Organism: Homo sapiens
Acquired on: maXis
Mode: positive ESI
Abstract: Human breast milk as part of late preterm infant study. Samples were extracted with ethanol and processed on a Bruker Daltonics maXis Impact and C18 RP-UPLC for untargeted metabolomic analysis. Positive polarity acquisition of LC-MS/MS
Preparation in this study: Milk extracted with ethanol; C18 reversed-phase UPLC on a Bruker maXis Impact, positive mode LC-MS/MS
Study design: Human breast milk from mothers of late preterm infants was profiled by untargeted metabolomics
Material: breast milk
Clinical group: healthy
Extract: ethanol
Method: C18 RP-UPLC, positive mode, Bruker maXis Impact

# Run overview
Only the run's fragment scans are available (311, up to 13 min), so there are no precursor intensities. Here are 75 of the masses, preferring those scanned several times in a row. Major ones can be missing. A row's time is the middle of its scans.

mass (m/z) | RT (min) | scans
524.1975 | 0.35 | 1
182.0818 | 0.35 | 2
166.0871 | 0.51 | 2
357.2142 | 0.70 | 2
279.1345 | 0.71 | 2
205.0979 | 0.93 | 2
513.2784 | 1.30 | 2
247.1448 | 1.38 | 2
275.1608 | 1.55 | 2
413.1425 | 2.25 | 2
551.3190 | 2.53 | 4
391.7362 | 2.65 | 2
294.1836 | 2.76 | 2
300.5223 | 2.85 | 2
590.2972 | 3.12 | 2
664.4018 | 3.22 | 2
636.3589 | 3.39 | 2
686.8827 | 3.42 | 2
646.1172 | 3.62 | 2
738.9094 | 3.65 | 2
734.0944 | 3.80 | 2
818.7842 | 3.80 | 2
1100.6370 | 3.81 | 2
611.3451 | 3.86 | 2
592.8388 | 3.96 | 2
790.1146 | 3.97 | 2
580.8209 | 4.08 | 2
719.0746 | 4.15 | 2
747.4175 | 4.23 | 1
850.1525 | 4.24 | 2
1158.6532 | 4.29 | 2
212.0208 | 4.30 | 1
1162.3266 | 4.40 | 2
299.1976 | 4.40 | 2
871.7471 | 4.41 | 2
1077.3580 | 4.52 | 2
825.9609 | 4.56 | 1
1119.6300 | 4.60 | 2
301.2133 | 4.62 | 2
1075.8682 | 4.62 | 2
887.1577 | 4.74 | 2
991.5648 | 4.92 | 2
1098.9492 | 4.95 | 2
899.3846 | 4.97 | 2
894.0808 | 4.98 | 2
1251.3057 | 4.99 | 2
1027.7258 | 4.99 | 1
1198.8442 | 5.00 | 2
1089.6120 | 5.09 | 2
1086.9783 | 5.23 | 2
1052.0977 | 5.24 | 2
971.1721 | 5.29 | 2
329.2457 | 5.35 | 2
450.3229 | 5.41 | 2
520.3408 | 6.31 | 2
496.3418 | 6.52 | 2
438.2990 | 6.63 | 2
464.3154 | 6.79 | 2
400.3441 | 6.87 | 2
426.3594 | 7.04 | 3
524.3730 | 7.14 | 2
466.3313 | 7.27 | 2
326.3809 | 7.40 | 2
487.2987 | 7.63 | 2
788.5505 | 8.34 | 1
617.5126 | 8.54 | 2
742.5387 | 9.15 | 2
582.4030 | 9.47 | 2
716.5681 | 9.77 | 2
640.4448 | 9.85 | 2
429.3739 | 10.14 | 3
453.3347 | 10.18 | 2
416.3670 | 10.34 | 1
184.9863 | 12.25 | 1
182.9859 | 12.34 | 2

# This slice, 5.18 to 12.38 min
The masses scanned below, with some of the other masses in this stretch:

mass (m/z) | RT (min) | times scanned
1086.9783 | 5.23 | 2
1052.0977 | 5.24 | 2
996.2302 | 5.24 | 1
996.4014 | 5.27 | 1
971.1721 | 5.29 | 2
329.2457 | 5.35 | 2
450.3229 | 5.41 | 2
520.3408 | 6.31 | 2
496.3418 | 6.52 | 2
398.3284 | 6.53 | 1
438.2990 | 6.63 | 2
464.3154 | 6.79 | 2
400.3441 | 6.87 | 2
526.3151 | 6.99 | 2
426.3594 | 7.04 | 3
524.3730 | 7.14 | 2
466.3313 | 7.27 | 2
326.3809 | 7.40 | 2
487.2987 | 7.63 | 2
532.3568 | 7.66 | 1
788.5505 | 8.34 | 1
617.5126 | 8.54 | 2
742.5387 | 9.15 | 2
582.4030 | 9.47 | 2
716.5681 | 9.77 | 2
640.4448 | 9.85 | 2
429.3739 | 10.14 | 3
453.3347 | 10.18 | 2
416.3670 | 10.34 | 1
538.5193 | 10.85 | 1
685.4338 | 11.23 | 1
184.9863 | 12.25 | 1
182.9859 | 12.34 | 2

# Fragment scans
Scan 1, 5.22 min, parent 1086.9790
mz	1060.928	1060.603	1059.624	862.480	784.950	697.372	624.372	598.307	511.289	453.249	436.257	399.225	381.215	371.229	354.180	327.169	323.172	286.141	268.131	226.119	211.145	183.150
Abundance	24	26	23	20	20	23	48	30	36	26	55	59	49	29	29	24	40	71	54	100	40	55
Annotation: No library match. Formula: undetermined.

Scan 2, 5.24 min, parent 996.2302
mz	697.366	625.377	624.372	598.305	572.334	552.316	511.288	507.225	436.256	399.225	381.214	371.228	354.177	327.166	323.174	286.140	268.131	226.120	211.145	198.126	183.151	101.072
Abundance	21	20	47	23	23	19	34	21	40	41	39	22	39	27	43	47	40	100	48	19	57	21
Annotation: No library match. Formula: undetermined.

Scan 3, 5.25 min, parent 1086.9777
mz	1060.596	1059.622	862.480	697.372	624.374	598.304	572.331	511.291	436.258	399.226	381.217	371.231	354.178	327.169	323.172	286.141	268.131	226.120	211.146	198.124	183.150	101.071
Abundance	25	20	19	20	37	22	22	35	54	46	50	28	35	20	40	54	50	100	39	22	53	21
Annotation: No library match. Formula: undetermined. Low-mass fragments fit 101.071 C4H9N2O+.

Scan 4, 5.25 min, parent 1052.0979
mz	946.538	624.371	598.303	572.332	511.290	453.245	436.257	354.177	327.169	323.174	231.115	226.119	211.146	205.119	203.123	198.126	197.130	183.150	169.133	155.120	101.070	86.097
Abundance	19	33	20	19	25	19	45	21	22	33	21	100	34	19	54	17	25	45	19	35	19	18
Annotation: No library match. Formula: undetermined. Low-mass fragments fit 101.070 C4H9N2O+, 86.097 C5H12N+. Commonly read as 86.097 (leucine or isoleucine immonium), though other structures fit.

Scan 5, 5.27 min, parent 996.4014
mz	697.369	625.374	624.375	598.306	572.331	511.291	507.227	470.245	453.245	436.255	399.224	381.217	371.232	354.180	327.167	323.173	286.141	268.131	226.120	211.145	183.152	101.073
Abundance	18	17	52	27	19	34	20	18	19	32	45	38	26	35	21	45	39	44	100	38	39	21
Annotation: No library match. Formula: undetermined.

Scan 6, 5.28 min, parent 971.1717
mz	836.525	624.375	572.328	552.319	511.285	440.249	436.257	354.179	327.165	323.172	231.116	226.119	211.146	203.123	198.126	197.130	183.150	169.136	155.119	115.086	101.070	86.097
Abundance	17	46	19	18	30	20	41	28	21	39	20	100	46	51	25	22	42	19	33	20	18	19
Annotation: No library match. Formula: undetermined. Low-mass fragments fit 155.119 C8H15N2O+, 115.086 C5H11N2O+, 86.097 C5H12N+. Commonly read as 86.097 (leucine or isoleucine immonium), though other structures fit.

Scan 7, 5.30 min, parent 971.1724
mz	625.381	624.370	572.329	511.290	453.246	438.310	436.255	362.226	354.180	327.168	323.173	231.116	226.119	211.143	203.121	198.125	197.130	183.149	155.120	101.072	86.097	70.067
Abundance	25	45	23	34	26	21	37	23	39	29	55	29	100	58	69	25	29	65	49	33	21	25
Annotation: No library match. Formula: undetermined. Low-mass fragments fit 101.072 C4H9N2O+, 86.097 C5H12N+. Commonly read as 86.097 (leucine or isoleucine immonium), though other structures fit.

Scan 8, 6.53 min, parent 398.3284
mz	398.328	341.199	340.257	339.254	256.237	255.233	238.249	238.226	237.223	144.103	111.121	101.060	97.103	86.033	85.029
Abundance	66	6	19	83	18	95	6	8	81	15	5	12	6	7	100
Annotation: Level 3: CAR 16:1 | C23H43NO4 | [M+H]+.
Assigned peaks: m/z 85.029 C4H5O2+; m/z 97.103 C7H13+; m/z 101.060 C5H9O2+; m/z 144.103 C7H14NO2+; m/z 237.223 C16H29O+; m/z 255.233 C16H31O2+; m/z 339.254 C20H35O4+ loss of C3H9N; m/z 398.328 C23H44NO4+ precursor

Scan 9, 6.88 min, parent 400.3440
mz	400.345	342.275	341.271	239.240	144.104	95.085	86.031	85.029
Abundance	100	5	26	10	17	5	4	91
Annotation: Fragments are those of a acylcarnitine. Mass fits CAR 16:0, C23H45NO4, as [M+H]+.
Assigned peaks: m/z 85.029 C4H5O2+; m/z 95.085 C7H11+; m/z 341.271 C20H37O4+ loss of C3H9N; m/z 400.345 C23H46NO4+ precursor

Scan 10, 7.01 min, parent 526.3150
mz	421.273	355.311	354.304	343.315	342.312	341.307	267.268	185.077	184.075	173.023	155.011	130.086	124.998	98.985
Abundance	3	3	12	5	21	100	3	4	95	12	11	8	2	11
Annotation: A weak lead: LPS 18:0, C24H48NO9P, [M+H]+. Confidence 0.57.
Assigned peaks: m/z 98.985 H4O4P+; m/z 130.086 C6H12NO2+; m/z 155.011 C3H8O5P+; m/z 184.075 C5H15NO4P+; m/z 341.307 C21H41O3+

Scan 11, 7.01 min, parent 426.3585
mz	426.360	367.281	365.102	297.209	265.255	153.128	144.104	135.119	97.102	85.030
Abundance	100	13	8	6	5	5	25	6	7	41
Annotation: Ion formula C25H48NO4+; adduct and structure open. A better scan would help confirm this. Confidence 0.94.
Assigned peaks: m/z 85.030 C4H5O2+; m/z 97.102 C7H13+; m/z 153.128 C10H17O+; m/z 265.255 C18H33O+; m/z 426.360 C25H48NO4+ precursor

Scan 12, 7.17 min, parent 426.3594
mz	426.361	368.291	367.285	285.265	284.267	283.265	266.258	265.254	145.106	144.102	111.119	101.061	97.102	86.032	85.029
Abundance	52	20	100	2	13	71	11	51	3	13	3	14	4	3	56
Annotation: Level 3: CAR 18:1 | C25H47NO4 | [M+H]+.
Assigned peaks: m/z 85.029 C4H5O2+; m/z 97.102 C7H13+; m/z 101.061 C5H9O2+; m/z 144.102 C7H14NO2+; m/z 265.254 C18H33O+; m/z 283.265 C18H35O2+; m/z 367.285 C22H39O4+ loss of C3H9N; m/z 426.361 C25H48NO4+ precursor

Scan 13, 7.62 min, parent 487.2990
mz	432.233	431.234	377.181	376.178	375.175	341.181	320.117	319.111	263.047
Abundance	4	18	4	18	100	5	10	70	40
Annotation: [M+H]+ of C29H43O4P; best candidate, uncertain: CC(C)(C)c1cc2c(c(C(C)(C)C)c1)OP(=O)(O)Oc1c(cc(C(C)(C)C)cc1C(C)(C)C)C2. Confidence 0.54. Class: Organic phosphoric acids and derivatives.
Assigned peaks: m/z 263.047 C13H12O4P+; m/z 319.111 C17H20O4P+; m/z 375.175 C21H28O4P+; m/z 431.234 C25H36O4P+ loss of C4H8
Candidates for C29H43O4P [M+H]+, with the chance of each: CC(C)(C)c1cc2c(c(C(C)(C)C)c1)OP(=O)(O)Oc1c(cc(C(C)(C)C)cc1C(C)(C)C)C2 0.54; CC(C)(C)c1ccc2c(C(C)(C)C)c1Cc1c(C(C)(C)C)ccc(c1C(C)(C)C)OP(=O)(O)O2 0.04; COP1(=O)Oc2c(cc(C(C)(C)C)cc2C(C)(C)C)-c2cc(C(C)(C)C)cc(C(C)(C)C)c2O1 0.04; CC(C)(C)c1cc2c(c(C(C)(C)C)c1)Cc1c(cc(C(C)(C)C)cc1C(C)(C)C)OP(=O)(O)O2 0.04; other 0.34

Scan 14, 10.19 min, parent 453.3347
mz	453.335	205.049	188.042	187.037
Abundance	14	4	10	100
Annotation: Ion formula probably C28H46NaO3+. Confidence 0.58.
Assigned peaks: m/z 187.037 C9H8NaO3+; m/z 453.335 C28H46NaO3+ precursor
Candidates for C28H46O3 [M+Na]+, with the chance of each: Cc1c(O)cc2c(c1C=O)OC(C)(CCCC(C)CCCC(C)CCCC(C)C)CC2 0.11; Cc1cc(O)c(C=O)c2c1OC(C)(CCCC(C)CCCC(C)CCCC(C)C)CC2 0.10; CC(=O)c1c(O)ccc2c1OC(C)(CCCC(C)CCCC(C)CCCC(C)C)CC2 0.06; CC(=O)c1cc2c(cc1O)OC(C)(CCCC(C)CCCC(C)CCCC(C)C)CC2 0.04; other 0.69

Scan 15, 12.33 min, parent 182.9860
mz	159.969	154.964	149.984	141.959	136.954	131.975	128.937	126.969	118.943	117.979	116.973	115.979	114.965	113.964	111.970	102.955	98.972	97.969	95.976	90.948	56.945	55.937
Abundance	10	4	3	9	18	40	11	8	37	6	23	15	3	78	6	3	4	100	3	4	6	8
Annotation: Likely inorganic or metal-containing ion. Confidence 0.80.

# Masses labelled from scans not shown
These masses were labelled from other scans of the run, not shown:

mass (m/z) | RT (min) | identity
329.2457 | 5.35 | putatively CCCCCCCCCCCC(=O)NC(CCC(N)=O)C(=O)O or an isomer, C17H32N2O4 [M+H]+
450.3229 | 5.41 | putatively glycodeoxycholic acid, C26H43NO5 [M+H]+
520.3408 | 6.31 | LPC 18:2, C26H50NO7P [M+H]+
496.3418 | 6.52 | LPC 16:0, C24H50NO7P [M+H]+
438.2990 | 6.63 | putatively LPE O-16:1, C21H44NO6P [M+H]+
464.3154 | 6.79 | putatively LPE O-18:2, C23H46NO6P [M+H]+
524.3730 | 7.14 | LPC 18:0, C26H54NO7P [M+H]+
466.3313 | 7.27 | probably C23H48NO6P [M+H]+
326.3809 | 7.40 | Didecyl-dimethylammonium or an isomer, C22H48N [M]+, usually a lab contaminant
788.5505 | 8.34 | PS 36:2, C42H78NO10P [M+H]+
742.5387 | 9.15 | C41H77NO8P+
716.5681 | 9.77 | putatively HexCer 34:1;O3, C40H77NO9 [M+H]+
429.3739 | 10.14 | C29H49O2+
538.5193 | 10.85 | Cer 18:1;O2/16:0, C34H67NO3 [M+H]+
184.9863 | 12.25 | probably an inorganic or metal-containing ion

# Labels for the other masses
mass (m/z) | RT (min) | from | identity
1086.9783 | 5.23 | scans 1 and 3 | not assigned
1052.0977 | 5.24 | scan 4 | not assigned
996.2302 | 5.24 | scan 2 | not assigned
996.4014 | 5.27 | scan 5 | not assigned
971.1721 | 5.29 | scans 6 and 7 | not assigned
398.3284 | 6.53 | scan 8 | CAR 16:1, C23H43NO4 [M+H]+
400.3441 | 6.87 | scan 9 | CAR 16:0, C23H45NO4 [M+H]+
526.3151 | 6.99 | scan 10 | tentatively LPS 18:0, C24H48NO9P [M+H]+
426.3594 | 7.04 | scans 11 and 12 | CAR 18:1, C25H47NO4 [M+H]+
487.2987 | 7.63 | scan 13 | tentatively CC(C)(C)c1cc2c(c(C(C)(C)C)c1)OP(=O)(O)Oc1c(cc(C(C)(C)C)cc1C(C)(C)C)C2, C29H43O4P [M+H]+, usually a lab contaminant
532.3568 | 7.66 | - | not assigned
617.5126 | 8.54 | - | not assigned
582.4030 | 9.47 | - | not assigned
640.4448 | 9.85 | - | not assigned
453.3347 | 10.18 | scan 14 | tentatively C28H46NaO3+
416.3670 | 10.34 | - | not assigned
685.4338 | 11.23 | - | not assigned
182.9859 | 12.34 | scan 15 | probably an inorganic or metal-containing ion